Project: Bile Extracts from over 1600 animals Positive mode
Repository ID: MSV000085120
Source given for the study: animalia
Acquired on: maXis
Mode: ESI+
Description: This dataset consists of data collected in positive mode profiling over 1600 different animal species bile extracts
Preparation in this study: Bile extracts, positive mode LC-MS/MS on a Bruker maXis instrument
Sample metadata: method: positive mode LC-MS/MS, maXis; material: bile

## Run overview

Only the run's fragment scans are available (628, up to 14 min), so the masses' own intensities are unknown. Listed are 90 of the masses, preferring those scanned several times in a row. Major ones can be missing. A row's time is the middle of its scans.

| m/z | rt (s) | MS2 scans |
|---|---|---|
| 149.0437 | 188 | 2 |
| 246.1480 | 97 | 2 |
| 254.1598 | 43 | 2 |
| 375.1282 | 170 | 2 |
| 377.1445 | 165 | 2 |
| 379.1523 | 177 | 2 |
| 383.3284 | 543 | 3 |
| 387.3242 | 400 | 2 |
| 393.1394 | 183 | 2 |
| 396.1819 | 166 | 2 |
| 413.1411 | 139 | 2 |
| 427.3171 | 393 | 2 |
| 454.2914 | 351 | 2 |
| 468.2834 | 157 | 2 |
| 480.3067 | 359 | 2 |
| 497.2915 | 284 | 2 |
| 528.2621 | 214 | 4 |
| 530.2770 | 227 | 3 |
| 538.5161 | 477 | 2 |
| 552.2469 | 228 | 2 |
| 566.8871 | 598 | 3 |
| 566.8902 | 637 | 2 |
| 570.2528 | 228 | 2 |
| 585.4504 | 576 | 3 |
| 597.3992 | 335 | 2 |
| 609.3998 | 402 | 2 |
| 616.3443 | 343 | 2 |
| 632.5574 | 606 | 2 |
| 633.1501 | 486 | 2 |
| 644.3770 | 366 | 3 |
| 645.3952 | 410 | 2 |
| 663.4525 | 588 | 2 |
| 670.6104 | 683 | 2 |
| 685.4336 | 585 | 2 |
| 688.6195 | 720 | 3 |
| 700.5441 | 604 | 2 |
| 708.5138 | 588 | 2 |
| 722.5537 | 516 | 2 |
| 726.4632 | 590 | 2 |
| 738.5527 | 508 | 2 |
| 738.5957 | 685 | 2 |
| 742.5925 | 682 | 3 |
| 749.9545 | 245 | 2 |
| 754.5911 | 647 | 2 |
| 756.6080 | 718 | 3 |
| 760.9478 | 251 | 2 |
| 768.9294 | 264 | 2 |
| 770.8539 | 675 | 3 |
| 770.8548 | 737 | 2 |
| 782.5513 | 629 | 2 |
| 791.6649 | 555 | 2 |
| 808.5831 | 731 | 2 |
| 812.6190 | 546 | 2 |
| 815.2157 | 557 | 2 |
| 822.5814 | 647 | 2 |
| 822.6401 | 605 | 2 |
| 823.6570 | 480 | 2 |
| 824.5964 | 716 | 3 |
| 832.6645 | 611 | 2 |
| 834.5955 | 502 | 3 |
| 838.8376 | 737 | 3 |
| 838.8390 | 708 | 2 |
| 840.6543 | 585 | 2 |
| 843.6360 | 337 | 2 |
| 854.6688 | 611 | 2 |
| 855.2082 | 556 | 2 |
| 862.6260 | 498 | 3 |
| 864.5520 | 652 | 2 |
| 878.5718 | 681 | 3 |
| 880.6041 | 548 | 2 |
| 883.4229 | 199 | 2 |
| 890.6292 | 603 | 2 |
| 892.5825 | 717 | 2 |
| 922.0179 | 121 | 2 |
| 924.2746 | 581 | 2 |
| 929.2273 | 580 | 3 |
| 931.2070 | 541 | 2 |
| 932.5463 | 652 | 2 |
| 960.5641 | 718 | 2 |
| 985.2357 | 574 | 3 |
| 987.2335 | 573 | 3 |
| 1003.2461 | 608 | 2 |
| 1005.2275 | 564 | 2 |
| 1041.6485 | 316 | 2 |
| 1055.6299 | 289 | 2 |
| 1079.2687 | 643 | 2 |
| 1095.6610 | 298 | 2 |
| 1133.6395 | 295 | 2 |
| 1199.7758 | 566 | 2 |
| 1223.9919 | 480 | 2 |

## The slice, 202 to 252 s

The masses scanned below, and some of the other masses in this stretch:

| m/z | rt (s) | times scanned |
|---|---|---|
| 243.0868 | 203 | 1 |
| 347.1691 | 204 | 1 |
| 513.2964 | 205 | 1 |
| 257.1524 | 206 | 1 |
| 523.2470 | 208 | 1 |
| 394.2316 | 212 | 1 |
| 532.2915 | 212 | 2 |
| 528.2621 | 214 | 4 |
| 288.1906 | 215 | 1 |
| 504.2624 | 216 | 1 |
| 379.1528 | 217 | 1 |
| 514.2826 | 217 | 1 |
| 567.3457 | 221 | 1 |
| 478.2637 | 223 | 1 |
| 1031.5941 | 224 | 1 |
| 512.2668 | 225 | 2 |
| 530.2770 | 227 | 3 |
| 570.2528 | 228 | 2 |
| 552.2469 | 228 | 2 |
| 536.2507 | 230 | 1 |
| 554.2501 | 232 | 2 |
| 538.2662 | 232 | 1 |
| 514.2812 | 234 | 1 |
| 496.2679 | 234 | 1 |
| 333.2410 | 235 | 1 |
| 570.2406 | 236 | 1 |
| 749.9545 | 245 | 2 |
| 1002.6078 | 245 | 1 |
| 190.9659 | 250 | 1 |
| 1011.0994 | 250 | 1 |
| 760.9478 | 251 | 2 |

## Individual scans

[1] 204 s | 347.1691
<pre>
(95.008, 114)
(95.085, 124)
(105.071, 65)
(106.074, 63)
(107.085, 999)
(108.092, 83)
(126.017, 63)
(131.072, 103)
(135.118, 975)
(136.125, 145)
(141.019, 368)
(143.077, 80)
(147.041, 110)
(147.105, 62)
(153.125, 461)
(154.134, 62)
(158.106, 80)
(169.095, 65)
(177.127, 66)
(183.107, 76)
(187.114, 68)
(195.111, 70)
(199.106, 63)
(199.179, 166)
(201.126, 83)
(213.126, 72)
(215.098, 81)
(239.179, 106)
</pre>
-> Tentative composition C16H27O8+. Confidence 0.90.
Fragment ions: 95.085 = C7H11+; 107.085 = C8H11+; 135.118 = C10H15+; 177.127 = C12H17O+; 201.126 = C14H17O+; 213.126 = C15H17O+

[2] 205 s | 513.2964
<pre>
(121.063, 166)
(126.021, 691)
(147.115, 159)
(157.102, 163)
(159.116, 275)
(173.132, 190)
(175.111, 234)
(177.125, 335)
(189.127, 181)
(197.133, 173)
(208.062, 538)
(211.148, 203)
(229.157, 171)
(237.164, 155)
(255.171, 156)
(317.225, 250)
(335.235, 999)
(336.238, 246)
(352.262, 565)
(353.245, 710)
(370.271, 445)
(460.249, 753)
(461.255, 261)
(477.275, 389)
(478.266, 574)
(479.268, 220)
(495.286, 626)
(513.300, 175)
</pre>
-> Ion formula C26H45N2O6S+; adduct and structure open. Confidence 0.97.
Fragment ions: 121.063 = C8H9O+; 126.021 = C2H8NO3S+; 147.115 = C11H15+; 157.102 = C12H13+; 159.116 = C12H15+; 173.132 = C13H17+; 175.111 = C12H15O+; 177.125 = C12H17O+; 189.127 = C13H17O+; 197.133 = C12H21S+; 208.062 = C7H14NO4S+; 211.148 = C16H19+; 229.157 = C16H21O+; 255.171 = C13H23N2O3+; 352.262 = C24H34NO+; 370.271 = C24H36NO2+; 460.249 = C26H38NO4S+ (loss of 2 H2O + NH3); 477.275 = C26H41N2O4S+ (loss of 2 H2O); 495.286 = C26H43N2O5S+ (loss of H2O); 513.300 = C26H45N2O6S+ precursor

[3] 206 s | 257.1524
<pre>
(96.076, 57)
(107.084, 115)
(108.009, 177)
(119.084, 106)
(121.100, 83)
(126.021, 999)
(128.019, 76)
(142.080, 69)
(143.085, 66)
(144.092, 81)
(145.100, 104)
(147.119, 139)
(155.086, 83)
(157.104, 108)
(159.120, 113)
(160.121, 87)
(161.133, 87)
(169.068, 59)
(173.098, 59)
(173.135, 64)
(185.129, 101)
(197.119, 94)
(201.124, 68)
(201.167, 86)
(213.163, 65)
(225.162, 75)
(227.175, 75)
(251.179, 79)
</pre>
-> By mass alone: 161.133 C12H17+, 155.086 C12H11+, 143.085 C11H11+.

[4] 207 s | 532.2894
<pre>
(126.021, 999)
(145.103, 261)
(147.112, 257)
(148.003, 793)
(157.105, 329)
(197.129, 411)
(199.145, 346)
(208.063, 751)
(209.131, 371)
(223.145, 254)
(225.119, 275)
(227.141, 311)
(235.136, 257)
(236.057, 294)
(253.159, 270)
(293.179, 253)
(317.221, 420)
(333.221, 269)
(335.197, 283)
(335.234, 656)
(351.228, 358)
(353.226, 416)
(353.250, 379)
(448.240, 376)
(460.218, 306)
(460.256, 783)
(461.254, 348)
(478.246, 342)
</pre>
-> Tentative composition C26H46NO8S+. Confidence 0.76. Class: Steroids and steroid derivatives.
Candidates for C26H45NO8S [M+H]+, with the chance of each: CC(CCC(=O)NCCS(=O)(=O)O)C1CCC2C3C(O)CC4C(O)C(O)CCC4(C)C3CC(O)C12C: 7%; CC(CCC(=O)NCCS(=O)(=O)O)C1CCC2(O)C3C(O)CC4CC(O)CC(O)C4(C)C3CCC12C: 6%; none of these: 87%
Fragment ions: 126.021 = C2H8NO3S+; 145.103 = C8H17S+; 157.105 = C9H17S+; 208.063 = C7H14NO4S+; 209.131 = C16H17+; 227.141 = C16H19O+; 235.136 = C11H23O3S+; 236.057 = C8H14NO5S+; 335.197 = C23H27O2+; 335.234 = C24H31O+; 351.228 = C24H31O2+; 353.226 = C24H33S+; 461.254 = C23H41O7S+ (loss of C3H5NO); 478.246 = C22H40NO8S+ (loss of C4H6)

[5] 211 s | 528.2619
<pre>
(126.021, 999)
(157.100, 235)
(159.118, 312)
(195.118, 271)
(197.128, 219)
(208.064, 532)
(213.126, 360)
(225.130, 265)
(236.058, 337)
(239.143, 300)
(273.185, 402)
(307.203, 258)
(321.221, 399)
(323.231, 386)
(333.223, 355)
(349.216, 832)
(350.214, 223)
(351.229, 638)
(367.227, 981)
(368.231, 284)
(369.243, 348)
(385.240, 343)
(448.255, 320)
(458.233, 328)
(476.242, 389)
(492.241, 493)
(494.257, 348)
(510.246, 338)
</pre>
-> Tentative composition C26H42NO8S+. Confidence 0.87.
Fragment ions: 126.021 = C2H8NO3S+; 157.100 = C12H13+; 195.118 = C12H19S+; 208.064 = C7H14NO4S+; 213.126 = C15H17O+; 236.058 = C8H14NO5S+; 239.143 = C17H19O+; 351.229 = C24H31O2+; 385.240 = C21H37O4S+; 492.241 = C26H38NO6S+ (loss of 2 H2O); 510.246 = C26H40NO7S+ (loss of H2O)

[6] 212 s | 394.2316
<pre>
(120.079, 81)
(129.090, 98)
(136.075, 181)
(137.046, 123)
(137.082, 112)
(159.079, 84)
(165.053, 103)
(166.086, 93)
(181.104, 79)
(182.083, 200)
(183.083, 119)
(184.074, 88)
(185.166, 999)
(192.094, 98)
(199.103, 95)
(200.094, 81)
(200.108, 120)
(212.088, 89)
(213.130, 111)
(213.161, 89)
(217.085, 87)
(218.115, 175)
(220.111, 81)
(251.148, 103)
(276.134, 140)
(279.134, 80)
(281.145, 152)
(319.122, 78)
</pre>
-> Tentative composition C20H32N3O5+.

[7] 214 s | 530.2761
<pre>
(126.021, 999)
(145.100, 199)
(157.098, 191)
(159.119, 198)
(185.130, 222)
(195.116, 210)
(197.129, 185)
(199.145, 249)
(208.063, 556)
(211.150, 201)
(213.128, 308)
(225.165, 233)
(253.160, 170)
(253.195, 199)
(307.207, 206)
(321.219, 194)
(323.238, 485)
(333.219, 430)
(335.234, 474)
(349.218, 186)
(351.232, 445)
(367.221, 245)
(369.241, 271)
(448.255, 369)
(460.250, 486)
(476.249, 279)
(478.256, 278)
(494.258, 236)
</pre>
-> Tentative composition C26H44NO8S+. Confidence 0.69.
Fragment ions: 126.021 = C2H8NO3S+; 145.100 = C11H13+; 159.119 = C9H19S+; 195.116 = C15H15+; 208.063 = C7H14NO4S+; 211.150 = C13H23S+; 213.128 = C15H17O+; 225.165 = C14H25S+; 307.207 = C19H31OS+; 321.219 = C23H29O+; 333.219 = C24H29O+; 335.234 = C24H31O+; 369.241 = C24H33O3+; 476.249 = C26H38NO5S+ (loss of 3 H2O); 494.258 = C26H40NO6S+ (loss of 2 H2O)

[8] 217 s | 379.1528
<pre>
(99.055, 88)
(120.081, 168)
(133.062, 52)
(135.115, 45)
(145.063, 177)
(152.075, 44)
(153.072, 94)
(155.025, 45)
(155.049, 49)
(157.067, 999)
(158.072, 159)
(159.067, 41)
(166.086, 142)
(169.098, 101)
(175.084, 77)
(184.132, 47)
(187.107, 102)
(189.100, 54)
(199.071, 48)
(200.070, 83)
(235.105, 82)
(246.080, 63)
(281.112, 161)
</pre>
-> By mass alone: 120.081 C8H10N+, 99.055 C4H7N2O+. Possible markers: 120.081 (phenylalanine immonium). Ranked ion formulas (unconfirmed): C15H27N2O7S+, score 0.14.

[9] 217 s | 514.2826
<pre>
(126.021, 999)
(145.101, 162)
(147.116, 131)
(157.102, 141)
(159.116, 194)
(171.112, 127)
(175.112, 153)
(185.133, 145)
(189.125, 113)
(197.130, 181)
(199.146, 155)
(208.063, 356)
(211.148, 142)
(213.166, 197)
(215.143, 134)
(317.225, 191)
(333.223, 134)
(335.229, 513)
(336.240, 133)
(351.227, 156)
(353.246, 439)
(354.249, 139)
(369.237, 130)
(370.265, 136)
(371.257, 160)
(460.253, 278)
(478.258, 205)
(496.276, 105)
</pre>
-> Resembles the [M+H-H2O]+ spectrum of taurohyocholic acid (CC(CCC(=O)NCCS(=O)(=O)O)C1CCC2C3C(O)C(O)C4CC(O)CCC4(C)C3CCC12C, m/z 498.2884); the precursor differs by +O. Ion formula C26H44NO7S+. Treat the relationship as a lead only.
Fragment ions: 126.021 = C2H8NO3S+; 145.101 = C11H13+; 147.116 = C11H15+; 157.102 = C12H13+; 159.116 = C12H15+; 175.112 = C12H15O+; 185.133 = C14H17+; 189.125 = C13H17O+; 197.130 = C15H17+; 199.146 = C15H19+; 208.063 = C7H14NO4S+; 211.148 = C16H19+; 213.166 = C13H25S+; 215.143 = C15H19O+; 353.246 = C24H33O2+; 478.258 = C26H40NO5S+ (loss of 2 H2O)

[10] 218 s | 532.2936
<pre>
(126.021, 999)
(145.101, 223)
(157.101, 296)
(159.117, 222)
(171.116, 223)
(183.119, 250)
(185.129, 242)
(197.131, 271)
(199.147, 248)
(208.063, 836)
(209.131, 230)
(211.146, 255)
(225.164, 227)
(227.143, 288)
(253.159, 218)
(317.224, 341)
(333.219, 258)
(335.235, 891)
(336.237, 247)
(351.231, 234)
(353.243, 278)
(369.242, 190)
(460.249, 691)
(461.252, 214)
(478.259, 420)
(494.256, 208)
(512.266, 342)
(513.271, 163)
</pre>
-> C26H46NO8S+; most likely C26H45NO8S as [M+H]+. No structure assigned. Confidence 0.93.
Fragment ions: 126.021 = C2H8NO3S+; 145.101 = C11H13+; 157.101 = C12H13+; 159.117 = C12H15+; 171.116 = C13H15+; 183.119 = C11H19S+; 197.131 = C15H17+; 199.147 = C15H19+; 208.063 = C7H14NO4S+; 209.131 = C16H17+; 211.146 = C16H19+; 225.164 = C17H21+; 227.143 = C16H19O+; 317.224 = C24H29+; 333.219 = C24H29O+; 335.235 = C24H31O+; 351.231 = C24H31O2+; 460.249 = C26H38NO4S+; 478.259 = C26H40NO5S+ (loss of 3 H2O)

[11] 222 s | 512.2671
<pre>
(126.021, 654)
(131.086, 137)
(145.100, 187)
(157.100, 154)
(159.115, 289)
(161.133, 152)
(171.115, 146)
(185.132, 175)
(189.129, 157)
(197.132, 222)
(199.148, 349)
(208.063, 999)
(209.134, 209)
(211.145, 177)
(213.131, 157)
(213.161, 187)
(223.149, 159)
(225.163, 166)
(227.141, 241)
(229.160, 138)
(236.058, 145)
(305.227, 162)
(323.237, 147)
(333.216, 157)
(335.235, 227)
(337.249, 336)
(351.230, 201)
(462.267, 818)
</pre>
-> Ion formula C26H42NO7S+; adduct and structure open. Confidence 0.95.
Fragment ions: 126.021 = C2H8NO3S+; 131.086 = C10H11+; 145.100 = C11H13+; 157.100 = C12H13+; 159.115 = C12H15+; 161.133 = C12H17+; 171.115 = C13H15+; 185.132 = C14H17+; 189.129 = C10H21OS+; 197.132 = C15H17+; 199.148 = C15H19+; 208.063 = C7H14NO4S+; 209.134 = C13H21S+; 213.131 = C12H21OS+; 213.161 = C16H21+; 223.149 = C14H23S+; 225.163 = C17H21+; 227.141 = C16H19O+; 229.160 = C13H25OS+; 236.058 = C8H14NO5S+; 335.235 = C24H31O+; 337.249 = C24H33O+; 351.230 = C24H31O2+

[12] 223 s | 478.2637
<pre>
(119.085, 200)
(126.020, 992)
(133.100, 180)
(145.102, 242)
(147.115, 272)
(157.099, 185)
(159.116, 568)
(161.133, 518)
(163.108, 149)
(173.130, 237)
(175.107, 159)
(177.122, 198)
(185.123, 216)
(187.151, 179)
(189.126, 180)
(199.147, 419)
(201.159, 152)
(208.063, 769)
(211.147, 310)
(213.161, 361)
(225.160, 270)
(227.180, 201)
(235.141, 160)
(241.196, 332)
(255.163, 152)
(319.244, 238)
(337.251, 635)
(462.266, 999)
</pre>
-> Ion formula C26H40NO5S+; adduct and structure open. Confidence 0.92. Class: Steroids and steroid derivatives.
Fragment ions: 119.085 = C9H11+; 126.020 = C2H8NO3S+; 133.100 = C10H13+; 145.102 = C11H13+; 147.115 = C11H15+; 159.116 = C12H15+; 187.151 = C11H23S+; 189.126 = C13H17O+; 199.147 = C15H19+; 208.063 = C7H14NO4S+; 211.147 = C16H19+; 241.196 = C15H29S+; 319.244 = C21H35S+; 337.251 = C24H33O+

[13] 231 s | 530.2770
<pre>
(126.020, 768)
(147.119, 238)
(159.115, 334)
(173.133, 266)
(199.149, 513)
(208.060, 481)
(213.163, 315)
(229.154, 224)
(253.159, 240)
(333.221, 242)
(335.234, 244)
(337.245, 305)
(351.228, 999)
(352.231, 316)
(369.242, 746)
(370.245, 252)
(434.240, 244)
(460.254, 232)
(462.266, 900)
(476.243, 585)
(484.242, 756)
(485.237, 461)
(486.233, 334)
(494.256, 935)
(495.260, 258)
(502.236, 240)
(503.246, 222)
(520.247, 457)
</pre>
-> C26H44NO8S+; most likely C26H43NO8S as [M+H]+. No structure assigned. Confidence 0.91.
Candidates for C26H43NO8S [M+H]+, with the chance of each: CC(C=CC(=O)NCCS(=O)(=O)O)C1CCC2C3C(O)C(O)C4CC(O)CCC4(C)C3CC(O)C12C: 12%; none of these: 88%
Fragment ions: 126.020 = C2H8NO3S+; 147.119 = C8H19S+; 199.149 = C15H19+; 208.060 = C10H10NO4+; 213.163 = C16H21+; 335.234 = C24H31O+; 351.228 = C24H31O2+; 476.243 = C26H38NO5S+ (loss of 3 H2O); 494.256 = C26H40NO6S+ (loss of 2 H2O)

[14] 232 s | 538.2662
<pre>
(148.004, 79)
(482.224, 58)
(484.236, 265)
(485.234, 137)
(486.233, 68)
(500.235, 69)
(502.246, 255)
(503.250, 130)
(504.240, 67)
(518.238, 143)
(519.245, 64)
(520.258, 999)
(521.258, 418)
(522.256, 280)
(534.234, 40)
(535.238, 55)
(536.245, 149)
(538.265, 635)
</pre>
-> Mass differences fit H2O to 520.258, 2 H2O to 502.246, 3 H2O to 484.236.

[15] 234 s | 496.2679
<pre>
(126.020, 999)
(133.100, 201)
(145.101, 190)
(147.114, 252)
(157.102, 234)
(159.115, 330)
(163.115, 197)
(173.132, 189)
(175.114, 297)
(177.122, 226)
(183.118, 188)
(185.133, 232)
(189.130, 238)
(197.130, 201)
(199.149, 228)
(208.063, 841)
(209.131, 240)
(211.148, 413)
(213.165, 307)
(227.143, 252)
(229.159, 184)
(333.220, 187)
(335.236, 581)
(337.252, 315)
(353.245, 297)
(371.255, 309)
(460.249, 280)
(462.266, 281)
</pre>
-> Tentative composition C26H42NO6S+. This scan alone may not settle the call. Confidence 0.89.
Fragment ions: 133.100 = C10H13+; 145.101 = C11H13+; 157.102 = C12H13+; 163.115 = C8H19OS+; 173.132 = C13H17+; 175.114 = C9H19OS+; 185.133 = C14H17+; 189.130 = C10H21OS+; 199.149 = C15H19+; 208.063 = C7H14NO4S+; 209.131 = C16H17+; 211.148 = C16H19+; 213.165 = C13H25S+; 227.143 = C16H19O+; 229.159 = C16H21O+; 333.220 = C24H29O+; 353.245 = C24H33O2+; 371.255 = C24H35O3+; 460.249 = C26H38NO4S+ (loss of 2 H2O)

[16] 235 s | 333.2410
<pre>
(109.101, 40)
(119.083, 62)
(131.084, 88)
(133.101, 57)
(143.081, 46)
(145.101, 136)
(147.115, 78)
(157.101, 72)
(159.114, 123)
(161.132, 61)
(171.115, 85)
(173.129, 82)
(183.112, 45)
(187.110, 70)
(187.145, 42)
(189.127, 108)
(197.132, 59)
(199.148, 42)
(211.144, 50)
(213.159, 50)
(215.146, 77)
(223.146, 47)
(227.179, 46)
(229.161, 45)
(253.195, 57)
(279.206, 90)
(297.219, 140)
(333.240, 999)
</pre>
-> Ion formula C21H33O3+; adduct and structure open.

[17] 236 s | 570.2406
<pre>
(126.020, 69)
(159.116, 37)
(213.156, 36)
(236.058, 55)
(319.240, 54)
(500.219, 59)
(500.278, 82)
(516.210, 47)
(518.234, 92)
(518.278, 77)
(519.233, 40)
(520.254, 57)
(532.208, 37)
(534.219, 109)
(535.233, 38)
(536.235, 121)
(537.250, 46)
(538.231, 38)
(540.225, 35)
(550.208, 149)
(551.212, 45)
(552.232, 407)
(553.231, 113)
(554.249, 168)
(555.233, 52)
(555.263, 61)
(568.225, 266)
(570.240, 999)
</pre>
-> Mass differences fit H2O to 552.232, 2 H2O to 534.219, 3 H2O to 516.210. By mass alone: 159.116 C12H15+. Ranked ion formulas (unconfirmed): C29H36N3O9+, score 0.11.

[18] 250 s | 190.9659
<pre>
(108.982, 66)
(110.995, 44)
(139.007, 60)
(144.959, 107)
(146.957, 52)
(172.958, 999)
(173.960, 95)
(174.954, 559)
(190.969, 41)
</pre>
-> Ion formula C7H5Cl2O2+; adduct and structure open. This scan alone may not settle the call.

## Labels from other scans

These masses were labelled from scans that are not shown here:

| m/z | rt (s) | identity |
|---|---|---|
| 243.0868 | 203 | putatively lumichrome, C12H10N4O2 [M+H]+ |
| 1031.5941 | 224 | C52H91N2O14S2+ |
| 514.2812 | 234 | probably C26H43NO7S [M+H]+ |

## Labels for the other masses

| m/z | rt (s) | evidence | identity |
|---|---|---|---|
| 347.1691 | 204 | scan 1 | tentatively C16H27O8+ |
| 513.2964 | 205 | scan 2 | C26H45N2O6S+ |
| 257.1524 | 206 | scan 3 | unlabelled |
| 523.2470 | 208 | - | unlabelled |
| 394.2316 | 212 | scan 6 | tentatively C20H32N3O5+ |
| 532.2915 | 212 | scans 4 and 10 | probably C26H45NO8S [M+H]+ |
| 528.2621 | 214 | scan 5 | tentatively C26H42NO8S+ |
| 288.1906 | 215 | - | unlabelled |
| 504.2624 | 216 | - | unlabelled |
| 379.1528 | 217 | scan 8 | unlabelled |
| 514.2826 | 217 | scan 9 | C26H44NO7S+ |
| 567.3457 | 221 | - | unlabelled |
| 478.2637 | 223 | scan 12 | C26H40NO5S+ |
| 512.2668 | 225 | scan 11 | C26H42NO7S+ |
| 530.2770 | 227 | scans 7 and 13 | probably C26H43NO8S [M+H]+ |
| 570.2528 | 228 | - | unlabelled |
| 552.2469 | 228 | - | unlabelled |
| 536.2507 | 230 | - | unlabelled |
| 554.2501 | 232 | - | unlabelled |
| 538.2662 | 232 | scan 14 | unlabelled |
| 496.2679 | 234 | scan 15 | tentatively C26H42NO6S+ |
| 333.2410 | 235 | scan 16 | probably C21H33O3+ |
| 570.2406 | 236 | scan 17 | unlabelled |
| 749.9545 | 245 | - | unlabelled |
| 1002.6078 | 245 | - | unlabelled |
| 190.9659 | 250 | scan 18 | probably C7H5Cl2O2+ |
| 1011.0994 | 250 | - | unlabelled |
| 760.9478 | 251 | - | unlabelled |